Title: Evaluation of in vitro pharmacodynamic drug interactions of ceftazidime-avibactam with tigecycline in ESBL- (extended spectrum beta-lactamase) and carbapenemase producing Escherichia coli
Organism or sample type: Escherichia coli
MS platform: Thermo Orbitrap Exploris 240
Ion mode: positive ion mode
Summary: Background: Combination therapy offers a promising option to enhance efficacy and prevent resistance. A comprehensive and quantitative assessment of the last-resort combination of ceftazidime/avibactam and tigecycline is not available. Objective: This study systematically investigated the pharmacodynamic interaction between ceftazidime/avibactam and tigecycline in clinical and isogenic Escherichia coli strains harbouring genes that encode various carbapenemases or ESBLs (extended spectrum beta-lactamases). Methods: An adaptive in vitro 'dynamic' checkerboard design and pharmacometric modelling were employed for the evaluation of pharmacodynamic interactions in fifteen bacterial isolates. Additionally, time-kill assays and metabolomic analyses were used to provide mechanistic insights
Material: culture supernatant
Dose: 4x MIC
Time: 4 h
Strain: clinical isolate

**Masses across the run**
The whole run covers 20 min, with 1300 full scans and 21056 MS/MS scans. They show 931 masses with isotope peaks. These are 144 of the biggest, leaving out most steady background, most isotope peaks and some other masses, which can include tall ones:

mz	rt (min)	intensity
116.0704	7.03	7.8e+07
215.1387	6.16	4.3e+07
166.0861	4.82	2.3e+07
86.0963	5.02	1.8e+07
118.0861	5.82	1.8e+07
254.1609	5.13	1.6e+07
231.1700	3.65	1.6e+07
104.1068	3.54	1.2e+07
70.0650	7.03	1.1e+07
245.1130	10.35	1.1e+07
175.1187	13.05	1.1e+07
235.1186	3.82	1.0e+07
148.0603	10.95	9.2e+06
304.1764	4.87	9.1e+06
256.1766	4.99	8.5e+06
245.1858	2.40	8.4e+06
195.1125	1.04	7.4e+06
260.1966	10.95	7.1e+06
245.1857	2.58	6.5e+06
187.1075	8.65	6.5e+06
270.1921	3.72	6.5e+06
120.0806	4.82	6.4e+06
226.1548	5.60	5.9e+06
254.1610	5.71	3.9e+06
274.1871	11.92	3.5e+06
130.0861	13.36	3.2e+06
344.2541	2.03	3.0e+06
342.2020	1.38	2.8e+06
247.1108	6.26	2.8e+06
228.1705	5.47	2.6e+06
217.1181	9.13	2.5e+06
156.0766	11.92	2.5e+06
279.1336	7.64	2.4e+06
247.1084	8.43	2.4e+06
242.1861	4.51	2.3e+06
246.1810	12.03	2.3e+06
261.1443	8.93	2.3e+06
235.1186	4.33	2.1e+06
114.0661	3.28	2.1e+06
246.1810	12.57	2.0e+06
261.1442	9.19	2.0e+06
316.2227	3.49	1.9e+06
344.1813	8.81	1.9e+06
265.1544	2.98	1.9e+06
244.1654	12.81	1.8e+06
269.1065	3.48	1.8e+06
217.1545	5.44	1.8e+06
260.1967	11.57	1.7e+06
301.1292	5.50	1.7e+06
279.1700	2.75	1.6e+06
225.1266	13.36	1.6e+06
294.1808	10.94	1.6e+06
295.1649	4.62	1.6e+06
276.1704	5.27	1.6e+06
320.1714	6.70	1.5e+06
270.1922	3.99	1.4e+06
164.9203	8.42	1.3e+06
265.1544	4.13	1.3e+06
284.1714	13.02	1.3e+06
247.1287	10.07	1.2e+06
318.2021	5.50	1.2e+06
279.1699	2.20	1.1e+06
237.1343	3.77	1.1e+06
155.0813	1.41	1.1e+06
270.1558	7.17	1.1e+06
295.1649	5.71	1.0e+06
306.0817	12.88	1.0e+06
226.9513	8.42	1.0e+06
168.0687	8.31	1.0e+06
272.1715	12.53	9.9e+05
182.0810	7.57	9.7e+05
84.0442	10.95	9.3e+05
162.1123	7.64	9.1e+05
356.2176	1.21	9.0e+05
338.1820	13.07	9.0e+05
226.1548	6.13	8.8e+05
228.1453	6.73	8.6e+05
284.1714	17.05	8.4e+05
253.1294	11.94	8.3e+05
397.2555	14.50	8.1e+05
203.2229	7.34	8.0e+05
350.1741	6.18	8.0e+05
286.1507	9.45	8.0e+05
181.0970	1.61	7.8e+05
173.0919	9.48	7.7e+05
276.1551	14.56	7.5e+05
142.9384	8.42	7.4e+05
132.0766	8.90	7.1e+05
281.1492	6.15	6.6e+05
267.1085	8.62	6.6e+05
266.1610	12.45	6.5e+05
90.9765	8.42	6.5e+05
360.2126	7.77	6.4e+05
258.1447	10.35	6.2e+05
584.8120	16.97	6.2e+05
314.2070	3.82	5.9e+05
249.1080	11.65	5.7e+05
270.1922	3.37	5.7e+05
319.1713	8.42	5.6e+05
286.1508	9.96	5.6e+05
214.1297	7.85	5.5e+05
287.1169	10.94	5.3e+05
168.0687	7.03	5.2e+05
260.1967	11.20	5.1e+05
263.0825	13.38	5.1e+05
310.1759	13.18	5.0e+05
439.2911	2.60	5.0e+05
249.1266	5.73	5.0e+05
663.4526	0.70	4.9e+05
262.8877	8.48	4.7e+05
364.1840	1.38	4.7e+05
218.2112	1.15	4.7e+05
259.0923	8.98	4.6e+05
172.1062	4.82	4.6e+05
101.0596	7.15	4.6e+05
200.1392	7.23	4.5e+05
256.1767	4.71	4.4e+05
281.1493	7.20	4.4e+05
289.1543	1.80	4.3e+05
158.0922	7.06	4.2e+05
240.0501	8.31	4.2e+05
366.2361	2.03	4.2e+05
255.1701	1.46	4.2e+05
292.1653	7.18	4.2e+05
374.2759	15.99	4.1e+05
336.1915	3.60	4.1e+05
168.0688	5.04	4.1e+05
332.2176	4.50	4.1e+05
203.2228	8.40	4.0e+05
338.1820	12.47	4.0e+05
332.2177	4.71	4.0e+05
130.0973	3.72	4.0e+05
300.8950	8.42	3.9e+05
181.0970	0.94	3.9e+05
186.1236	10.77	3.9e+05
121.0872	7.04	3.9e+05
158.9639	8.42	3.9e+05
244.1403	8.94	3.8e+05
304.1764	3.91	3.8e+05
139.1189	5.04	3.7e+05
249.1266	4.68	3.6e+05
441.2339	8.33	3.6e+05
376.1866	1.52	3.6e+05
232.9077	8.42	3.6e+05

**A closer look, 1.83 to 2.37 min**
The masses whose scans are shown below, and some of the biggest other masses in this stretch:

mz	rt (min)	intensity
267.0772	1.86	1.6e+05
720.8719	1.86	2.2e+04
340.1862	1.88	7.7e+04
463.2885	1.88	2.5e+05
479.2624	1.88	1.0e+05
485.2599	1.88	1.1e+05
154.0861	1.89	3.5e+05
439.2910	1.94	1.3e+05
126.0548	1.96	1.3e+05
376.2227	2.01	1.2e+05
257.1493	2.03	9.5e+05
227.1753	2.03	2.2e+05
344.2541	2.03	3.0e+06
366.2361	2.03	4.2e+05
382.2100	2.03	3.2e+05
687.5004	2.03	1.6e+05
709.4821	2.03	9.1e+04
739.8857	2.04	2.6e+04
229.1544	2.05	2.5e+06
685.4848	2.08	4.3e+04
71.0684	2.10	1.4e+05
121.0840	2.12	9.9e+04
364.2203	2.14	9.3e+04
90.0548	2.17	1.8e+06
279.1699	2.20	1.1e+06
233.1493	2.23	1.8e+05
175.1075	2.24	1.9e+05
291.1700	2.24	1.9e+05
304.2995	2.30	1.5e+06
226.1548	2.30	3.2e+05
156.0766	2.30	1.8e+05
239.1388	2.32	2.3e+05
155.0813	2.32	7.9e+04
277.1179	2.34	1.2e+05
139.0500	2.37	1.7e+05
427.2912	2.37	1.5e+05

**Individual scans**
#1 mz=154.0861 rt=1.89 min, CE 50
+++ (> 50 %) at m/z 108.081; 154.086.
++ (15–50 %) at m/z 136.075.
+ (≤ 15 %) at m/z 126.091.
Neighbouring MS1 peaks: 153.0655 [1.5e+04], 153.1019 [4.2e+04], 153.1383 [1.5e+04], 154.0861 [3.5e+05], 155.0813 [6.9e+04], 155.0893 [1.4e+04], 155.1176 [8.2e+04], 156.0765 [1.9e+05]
Composition C8H12NO2+; not identified further.
Assigned peaks: m/z 154.086 C8H12NO2+ (precursor) | m/z 136.075 C8H10NO+ loss of H2O | m/z 126.091 C7H12NO+ loss of CO | m/z 108.081 C7H10N+ loss of CH2O2

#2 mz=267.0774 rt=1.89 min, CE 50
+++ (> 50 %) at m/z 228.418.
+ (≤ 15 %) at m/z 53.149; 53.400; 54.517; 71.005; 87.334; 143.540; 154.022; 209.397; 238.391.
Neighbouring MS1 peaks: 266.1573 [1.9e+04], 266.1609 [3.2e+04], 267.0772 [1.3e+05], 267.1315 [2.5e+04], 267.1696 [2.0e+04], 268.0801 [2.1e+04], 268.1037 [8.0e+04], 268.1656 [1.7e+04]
Ion formula probably C10H16N2NaO3S+. Another ion of the same compound would help confirm this. Much of the strong signal is not assigned to this ion.

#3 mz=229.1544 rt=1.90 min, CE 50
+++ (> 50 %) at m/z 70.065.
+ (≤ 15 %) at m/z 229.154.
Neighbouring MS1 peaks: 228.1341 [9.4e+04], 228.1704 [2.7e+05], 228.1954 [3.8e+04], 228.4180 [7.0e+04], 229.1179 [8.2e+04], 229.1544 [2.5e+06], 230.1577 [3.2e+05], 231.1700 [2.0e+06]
Composition C11H21N2O3+; not identified further.
Assigned peaks: m/z 229.154 C11H21N2O3+ (precursor) | m/z 70.065 C4H8N+

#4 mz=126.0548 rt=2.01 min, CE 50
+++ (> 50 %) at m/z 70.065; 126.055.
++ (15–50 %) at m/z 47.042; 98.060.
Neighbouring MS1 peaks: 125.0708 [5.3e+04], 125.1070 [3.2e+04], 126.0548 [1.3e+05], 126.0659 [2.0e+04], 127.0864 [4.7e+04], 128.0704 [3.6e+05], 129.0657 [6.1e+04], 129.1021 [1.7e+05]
Composition C6H8NO2+; not identified further.
Assigned peaks: m/z 126.055 C6H8NO2+ (precursor) | m/z 98.060 C5H8NO+ loss of CO | m/z 70.065 C4H8N+ loss of C2O2

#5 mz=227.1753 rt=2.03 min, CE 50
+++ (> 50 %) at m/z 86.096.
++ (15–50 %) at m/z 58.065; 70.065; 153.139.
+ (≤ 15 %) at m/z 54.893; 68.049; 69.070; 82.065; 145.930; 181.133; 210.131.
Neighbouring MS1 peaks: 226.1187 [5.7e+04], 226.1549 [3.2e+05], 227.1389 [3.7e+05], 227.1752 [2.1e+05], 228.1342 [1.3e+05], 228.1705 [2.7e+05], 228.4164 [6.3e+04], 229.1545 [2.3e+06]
Composition C12H23N2O2+; not identified further. Class: Carboxylic acids and derivatives.
Assigned peaks: m/z 181.133 C10H17N2O+ loss of C2H6O | m/z 153.139 C9H17N2+ loss of C3H6O2 | m/z 86.096 C5H12N+ | m/z 82.065 C5H8N+ | m/z 70.065 C4H8N+ | m/z 69.070 C5H9+ | m/z 68.049 C4H6N+ | m/z 58.065 C3H8N+

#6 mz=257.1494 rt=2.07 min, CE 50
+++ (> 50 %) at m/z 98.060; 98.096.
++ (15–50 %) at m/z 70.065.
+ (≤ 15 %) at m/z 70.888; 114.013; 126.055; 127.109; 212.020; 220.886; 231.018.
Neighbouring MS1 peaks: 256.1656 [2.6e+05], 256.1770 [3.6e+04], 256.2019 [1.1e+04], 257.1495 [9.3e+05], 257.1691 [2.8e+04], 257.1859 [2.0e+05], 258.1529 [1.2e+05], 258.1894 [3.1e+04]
C12H21N2O4+; most likely C12H20N2O4 as [M+H]+. No structure assigned. Class: Carboxylic acids and derivatives.
Assigned peaks: m/z 126.055 C6H8NO2+ | m/z 98.096 C6H12N+ | m/z 98.060 C5H8NO+ | m/z 70.065 C4H8N+
Ranked candidates for C12H20N2O4 [M+H]+: CCC(C)C(NC(=O)CN1CCCC1=O)C(=O)O, p=0.10 | CC(C)CC(NC(=O)C1CCCN1C=O)C(=O)O (in silico), p=0.06 | CCC(C)C(NC(=O)C1CCCN1C=O)C(=O)O (in silico), p=0.05 | CC(C)CC(NC(=O)CN1CCCC1=O)C(=O)O, p=0.03 | other, p=0.76

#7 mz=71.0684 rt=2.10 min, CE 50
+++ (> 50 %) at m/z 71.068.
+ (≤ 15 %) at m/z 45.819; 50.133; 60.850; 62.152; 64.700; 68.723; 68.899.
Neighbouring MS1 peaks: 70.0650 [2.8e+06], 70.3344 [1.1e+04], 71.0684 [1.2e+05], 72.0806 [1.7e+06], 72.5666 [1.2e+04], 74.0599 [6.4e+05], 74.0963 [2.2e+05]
Composition C4H8N+; not identified further. What was isolated is the M+1 isotope of that ion.

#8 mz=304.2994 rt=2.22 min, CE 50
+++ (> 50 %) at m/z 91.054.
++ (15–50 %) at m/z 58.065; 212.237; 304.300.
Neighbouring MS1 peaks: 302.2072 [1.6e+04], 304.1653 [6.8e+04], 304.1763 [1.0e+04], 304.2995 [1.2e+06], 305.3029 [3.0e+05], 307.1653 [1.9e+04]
Benzododecinium, CCCCCCCCCCCC[N+](C)(C)Cc1ccccc1 or a close isomer (C21H38N, [M]+). Class: Benzene and substituted derivatives.
Assigned peaks: m/z 304.300 C21H38N+ (precursor) | m/z 212.237 C14H30N+ loss of C7H8 | m/z 91.054 C7H7+ | m/z 58.065 C3H8N+

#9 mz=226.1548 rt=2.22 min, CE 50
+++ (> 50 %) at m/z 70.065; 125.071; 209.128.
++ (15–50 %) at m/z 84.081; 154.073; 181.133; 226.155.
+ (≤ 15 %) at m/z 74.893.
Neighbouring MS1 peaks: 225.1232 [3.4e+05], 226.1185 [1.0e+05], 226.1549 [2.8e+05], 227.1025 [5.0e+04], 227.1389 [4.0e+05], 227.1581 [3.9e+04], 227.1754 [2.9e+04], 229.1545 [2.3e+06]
C11H20N3O2+; most likely C11H19N3O2 as [M+H]+. No structure assigned. Class: Carboxylic acids and derivatives.
Assigned peaks: m/z 226.155 C11H20N3O2+ (precursor) | m/z 209.128 C11H17N2O2+ loss of NH3 | m/z 181.133 C10H17N2O+ loss of CH3NO | m/z 154.073 C7H10N2O2+• | m/z 125.071 C6H9N2O+ | m/z 84.081 C5H10N+ | m/z 70.065 C4H8N+

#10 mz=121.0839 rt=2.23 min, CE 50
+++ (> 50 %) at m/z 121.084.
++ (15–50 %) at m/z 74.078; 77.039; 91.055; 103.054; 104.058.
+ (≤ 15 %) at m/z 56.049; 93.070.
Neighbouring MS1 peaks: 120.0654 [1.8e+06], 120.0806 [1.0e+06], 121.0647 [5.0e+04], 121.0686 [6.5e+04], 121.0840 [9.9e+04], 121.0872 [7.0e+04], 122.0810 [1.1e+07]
Composition C8H10N+; not identified further. What was isolated is the M+1 isotope of that ion. The spectrum may be mixed.

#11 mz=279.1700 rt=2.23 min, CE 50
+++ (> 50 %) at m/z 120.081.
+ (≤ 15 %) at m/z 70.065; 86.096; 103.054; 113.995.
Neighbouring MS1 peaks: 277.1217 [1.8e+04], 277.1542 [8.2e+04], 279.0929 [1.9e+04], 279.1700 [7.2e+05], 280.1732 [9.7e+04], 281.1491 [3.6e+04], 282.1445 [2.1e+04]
C15H23N2O3+; most likely C15H22N2O3 as [M+H]+. No structure assigned. Class: Carboxylic acids and derivatives.
Assigned peaks: m/z 120.081 C8H10N+ | m/z 103.054 C8H7+ | m/z 86.096 C5H12N+
Ranked candidates for C15H22N2O3 [M+H]+: H-Phe-Leu-OH, CC(C)CC(NC(=O)C(N)Cc1ccccc1)C(=O)O, p=0.13 | H-Ile-Phe, CCC(C)C(N)C(=O)NC(Cc1ccccc1)C(=O)O, p=0.04 | Phenylalanylisoleucine, CCC(C)C(NC(=O)C(N)Cc1ccccc1)C(=O)O, p=0.04 | other, p=0.79

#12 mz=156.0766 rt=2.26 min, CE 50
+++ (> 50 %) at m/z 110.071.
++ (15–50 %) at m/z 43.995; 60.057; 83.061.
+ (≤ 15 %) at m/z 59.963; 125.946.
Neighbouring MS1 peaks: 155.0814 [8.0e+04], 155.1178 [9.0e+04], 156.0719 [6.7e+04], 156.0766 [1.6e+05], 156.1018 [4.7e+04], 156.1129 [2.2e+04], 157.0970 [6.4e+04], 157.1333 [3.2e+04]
C6H10N3O2+; most likely C6H9N3O2 as [M+H]+. No structure assigned. Class: Carboxylic acids and derivatives.
Assigned peaks: m/z 110.071 C5H8N3+ loss of CH2O2 | m/z 83.061 C4H7N2+ loss of C2H3NO2
Ranked candidates for C6H9N3O2 [M+H]+: histidine, NC(Cc1c[nH]cn1)C(=O)O, p=0.44 | other, p=0.56

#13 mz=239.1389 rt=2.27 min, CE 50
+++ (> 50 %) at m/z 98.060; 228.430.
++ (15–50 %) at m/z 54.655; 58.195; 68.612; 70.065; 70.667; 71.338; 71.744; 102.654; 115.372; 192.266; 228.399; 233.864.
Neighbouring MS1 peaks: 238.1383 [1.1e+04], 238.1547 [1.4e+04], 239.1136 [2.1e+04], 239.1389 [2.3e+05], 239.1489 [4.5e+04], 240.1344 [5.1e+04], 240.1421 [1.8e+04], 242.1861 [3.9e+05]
Ion formula probably C12H19N2O3+. Much of the strong signal is not assigned to this ion.

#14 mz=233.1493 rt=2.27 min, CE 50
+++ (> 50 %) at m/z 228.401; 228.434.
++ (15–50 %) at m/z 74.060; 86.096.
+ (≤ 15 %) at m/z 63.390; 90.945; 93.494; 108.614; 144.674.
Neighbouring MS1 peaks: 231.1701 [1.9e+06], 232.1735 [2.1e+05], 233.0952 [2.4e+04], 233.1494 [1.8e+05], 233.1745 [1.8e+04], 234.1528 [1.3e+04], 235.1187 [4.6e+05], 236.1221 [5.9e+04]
Composition C10H21N2O4+; not identified further. Much of the strong signal is not assigned to this ion.

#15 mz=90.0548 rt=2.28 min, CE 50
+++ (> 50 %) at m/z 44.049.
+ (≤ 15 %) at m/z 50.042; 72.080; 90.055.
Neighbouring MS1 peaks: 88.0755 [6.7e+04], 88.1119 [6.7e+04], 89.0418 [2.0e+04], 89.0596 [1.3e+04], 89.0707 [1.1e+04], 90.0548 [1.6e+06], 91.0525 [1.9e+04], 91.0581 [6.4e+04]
Composition C3H8NO2+; not identified further.
Assigned peaks: m/z 90.055 C3H8NO2+ (precursor) | m/z 44.049 C2H6N+ loss of CH2O2
Ranked candidates for C3H7NO2 [M+H]+: Alanine, CC(N)C(=O)O, p=0.26 | Sarcosine, CNCC(=O)O, p=0.04 | beta-Alanine, NCCC(=O)O, p=0.03 | other, p=0.67

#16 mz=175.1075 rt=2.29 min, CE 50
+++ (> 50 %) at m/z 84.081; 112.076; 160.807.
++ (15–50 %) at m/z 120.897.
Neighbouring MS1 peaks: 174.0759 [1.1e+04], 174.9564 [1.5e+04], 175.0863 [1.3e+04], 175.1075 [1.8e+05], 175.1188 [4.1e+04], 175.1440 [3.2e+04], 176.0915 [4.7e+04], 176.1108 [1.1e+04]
C7H15N2O3+; most likely C7H14N2O3 as [M+H]+. No structure assigned. Class: Carboxylic acids and derivatives.
Assigned peaks: m/z 112.076 C6H10NO+ loss of CH5NO2 | m/z 84.081 C5H10N+ loss of C2H5NO3
Ranked candidates for C7H14N2O3 [M+H]+: N-epsilon-Formyl-L-lysine, NC(CCCCNC=O)C(=O)O, p=0.28 | other, p=0.72

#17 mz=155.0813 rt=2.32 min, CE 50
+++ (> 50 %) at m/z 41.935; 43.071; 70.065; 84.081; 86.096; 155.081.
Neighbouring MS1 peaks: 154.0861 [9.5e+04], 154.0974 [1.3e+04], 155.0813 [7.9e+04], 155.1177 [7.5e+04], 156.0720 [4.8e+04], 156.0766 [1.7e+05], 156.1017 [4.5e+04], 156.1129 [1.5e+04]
Composition C7H11N2O2+; not identified further. This scan alone may not settle the call.

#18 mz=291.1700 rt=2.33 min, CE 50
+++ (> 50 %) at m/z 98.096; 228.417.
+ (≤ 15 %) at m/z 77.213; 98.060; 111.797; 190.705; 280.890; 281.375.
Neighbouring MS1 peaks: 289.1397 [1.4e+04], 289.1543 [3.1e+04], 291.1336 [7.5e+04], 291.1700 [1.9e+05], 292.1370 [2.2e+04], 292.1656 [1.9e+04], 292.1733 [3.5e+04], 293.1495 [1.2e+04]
C16H23N2O3+; most likely C16H22N2O3 as [M+H]+. No structure assigned.
Assigned peaks: m/z 98.096 C6H12N+ | m/z 98.060 C5H8NO+
Ranked candidates for C16H22N2O3 [M+H]+: ethyl piperidinoacetylaminobenzoate, CCOC(=O)c1ccc(NC(=O)CN2CCCCC2)cc1, p=0.30 | other, p=0.70

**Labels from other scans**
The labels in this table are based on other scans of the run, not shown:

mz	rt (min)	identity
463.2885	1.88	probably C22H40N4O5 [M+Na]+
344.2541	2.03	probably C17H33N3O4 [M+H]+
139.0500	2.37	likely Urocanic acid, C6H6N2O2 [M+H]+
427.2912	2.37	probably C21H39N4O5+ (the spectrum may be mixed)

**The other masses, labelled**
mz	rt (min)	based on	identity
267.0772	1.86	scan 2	tentatively C10H16N2NaO3S+ (the spectrum may be mixed)
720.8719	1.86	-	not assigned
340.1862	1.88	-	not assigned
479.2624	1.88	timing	probably [M+K]+ of the molecule that gives 463.2885 (C22H40N4O5)
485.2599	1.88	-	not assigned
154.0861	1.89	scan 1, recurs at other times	C8H12NO2+ (perhaps background, or a peak's tail)
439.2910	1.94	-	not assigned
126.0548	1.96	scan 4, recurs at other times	C6H8NO2+ (perhaps background, or a peak's tail)
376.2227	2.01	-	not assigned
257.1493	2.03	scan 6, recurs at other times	probably C12H20N2O4 [M+H]+ (perhaps background, or a peak's tail)
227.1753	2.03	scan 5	C12H23N2O2+
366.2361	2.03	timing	probably [M+Na]+ of the molecule that gives 344.2541 (C17H33N3O4)
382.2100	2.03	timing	probably [M+K]+ of the molecule that gives 344.2541 (C17H33N3O4)
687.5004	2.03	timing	probably [2M+H]+ of the molecule that gives 344.2541 (C17H33N3O4)
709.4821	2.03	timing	probably [2M+Na]+ of the molecule that gives 344.2541 (C17H33N3O4)
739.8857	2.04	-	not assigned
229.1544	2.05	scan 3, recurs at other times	C11H21N2O3+ (perhaps background, or a peak's tail)
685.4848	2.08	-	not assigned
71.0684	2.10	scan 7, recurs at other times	perhaps an isotope peak of C4H8N+ (perhaps background, or a peak's tail)
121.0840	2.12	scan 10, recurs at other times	perhaps an isotope peak of C8H10N+ (perhaps background, or a peak's tail)
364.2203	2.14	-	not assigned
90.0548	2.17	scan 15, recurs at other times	C3H8NO2+ (perhaps background, or a peak's tail)
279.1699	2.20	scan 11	probably C15H22N2O3 [M+H]+
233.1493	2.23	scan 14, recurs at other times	probably C10H21N2O4+ (the spectrum may be mixed) (perhaps background, or a peak's tail)
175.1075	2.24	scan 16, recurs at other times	probably C7H14N2O3 [M+H]+ (perhaps background, or a peak's tail)
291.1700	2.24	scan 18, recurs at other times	probably C16H22N2O3 [M+H]+ (perhaps background, or a peak's tail)
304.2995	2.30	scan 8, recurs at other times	Benzododecinium or an isomer, C21H38N [M]+, usually a lab contaminant (perhaps background, or a peak's tail)
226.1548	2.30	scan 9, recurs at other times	probably C11H19N3O2 [M+H]+ (perhaps background, or a peak's tail)
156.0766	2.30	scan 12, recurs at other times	probably C6H9N3O2 [M+H]+ (perhaps background, or a peak's tail)
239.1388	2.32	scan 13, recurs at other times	tentatively C12H19N2O3+ (the spectrum may be mixed) (perhaps background, or a peak's tail)
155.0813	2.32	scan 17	probably C7H11N2O2+
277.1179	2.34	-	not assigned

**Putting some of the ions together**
- At 1.88 min, 2 masses probably come from one molecule, C22H40N4O5: 463.2885 [M+Na]+ and 479.2624 [M+K]+.
- At 2.03 min, 5 masses probably come from one molecule, C17H33N3O4: 344.2541 [M+H]+, 366.2361 [M+Na]+, 382.2100 [M+K]+, 687.5004 [2M+H]+ and 709.4821 [2M+Na]+.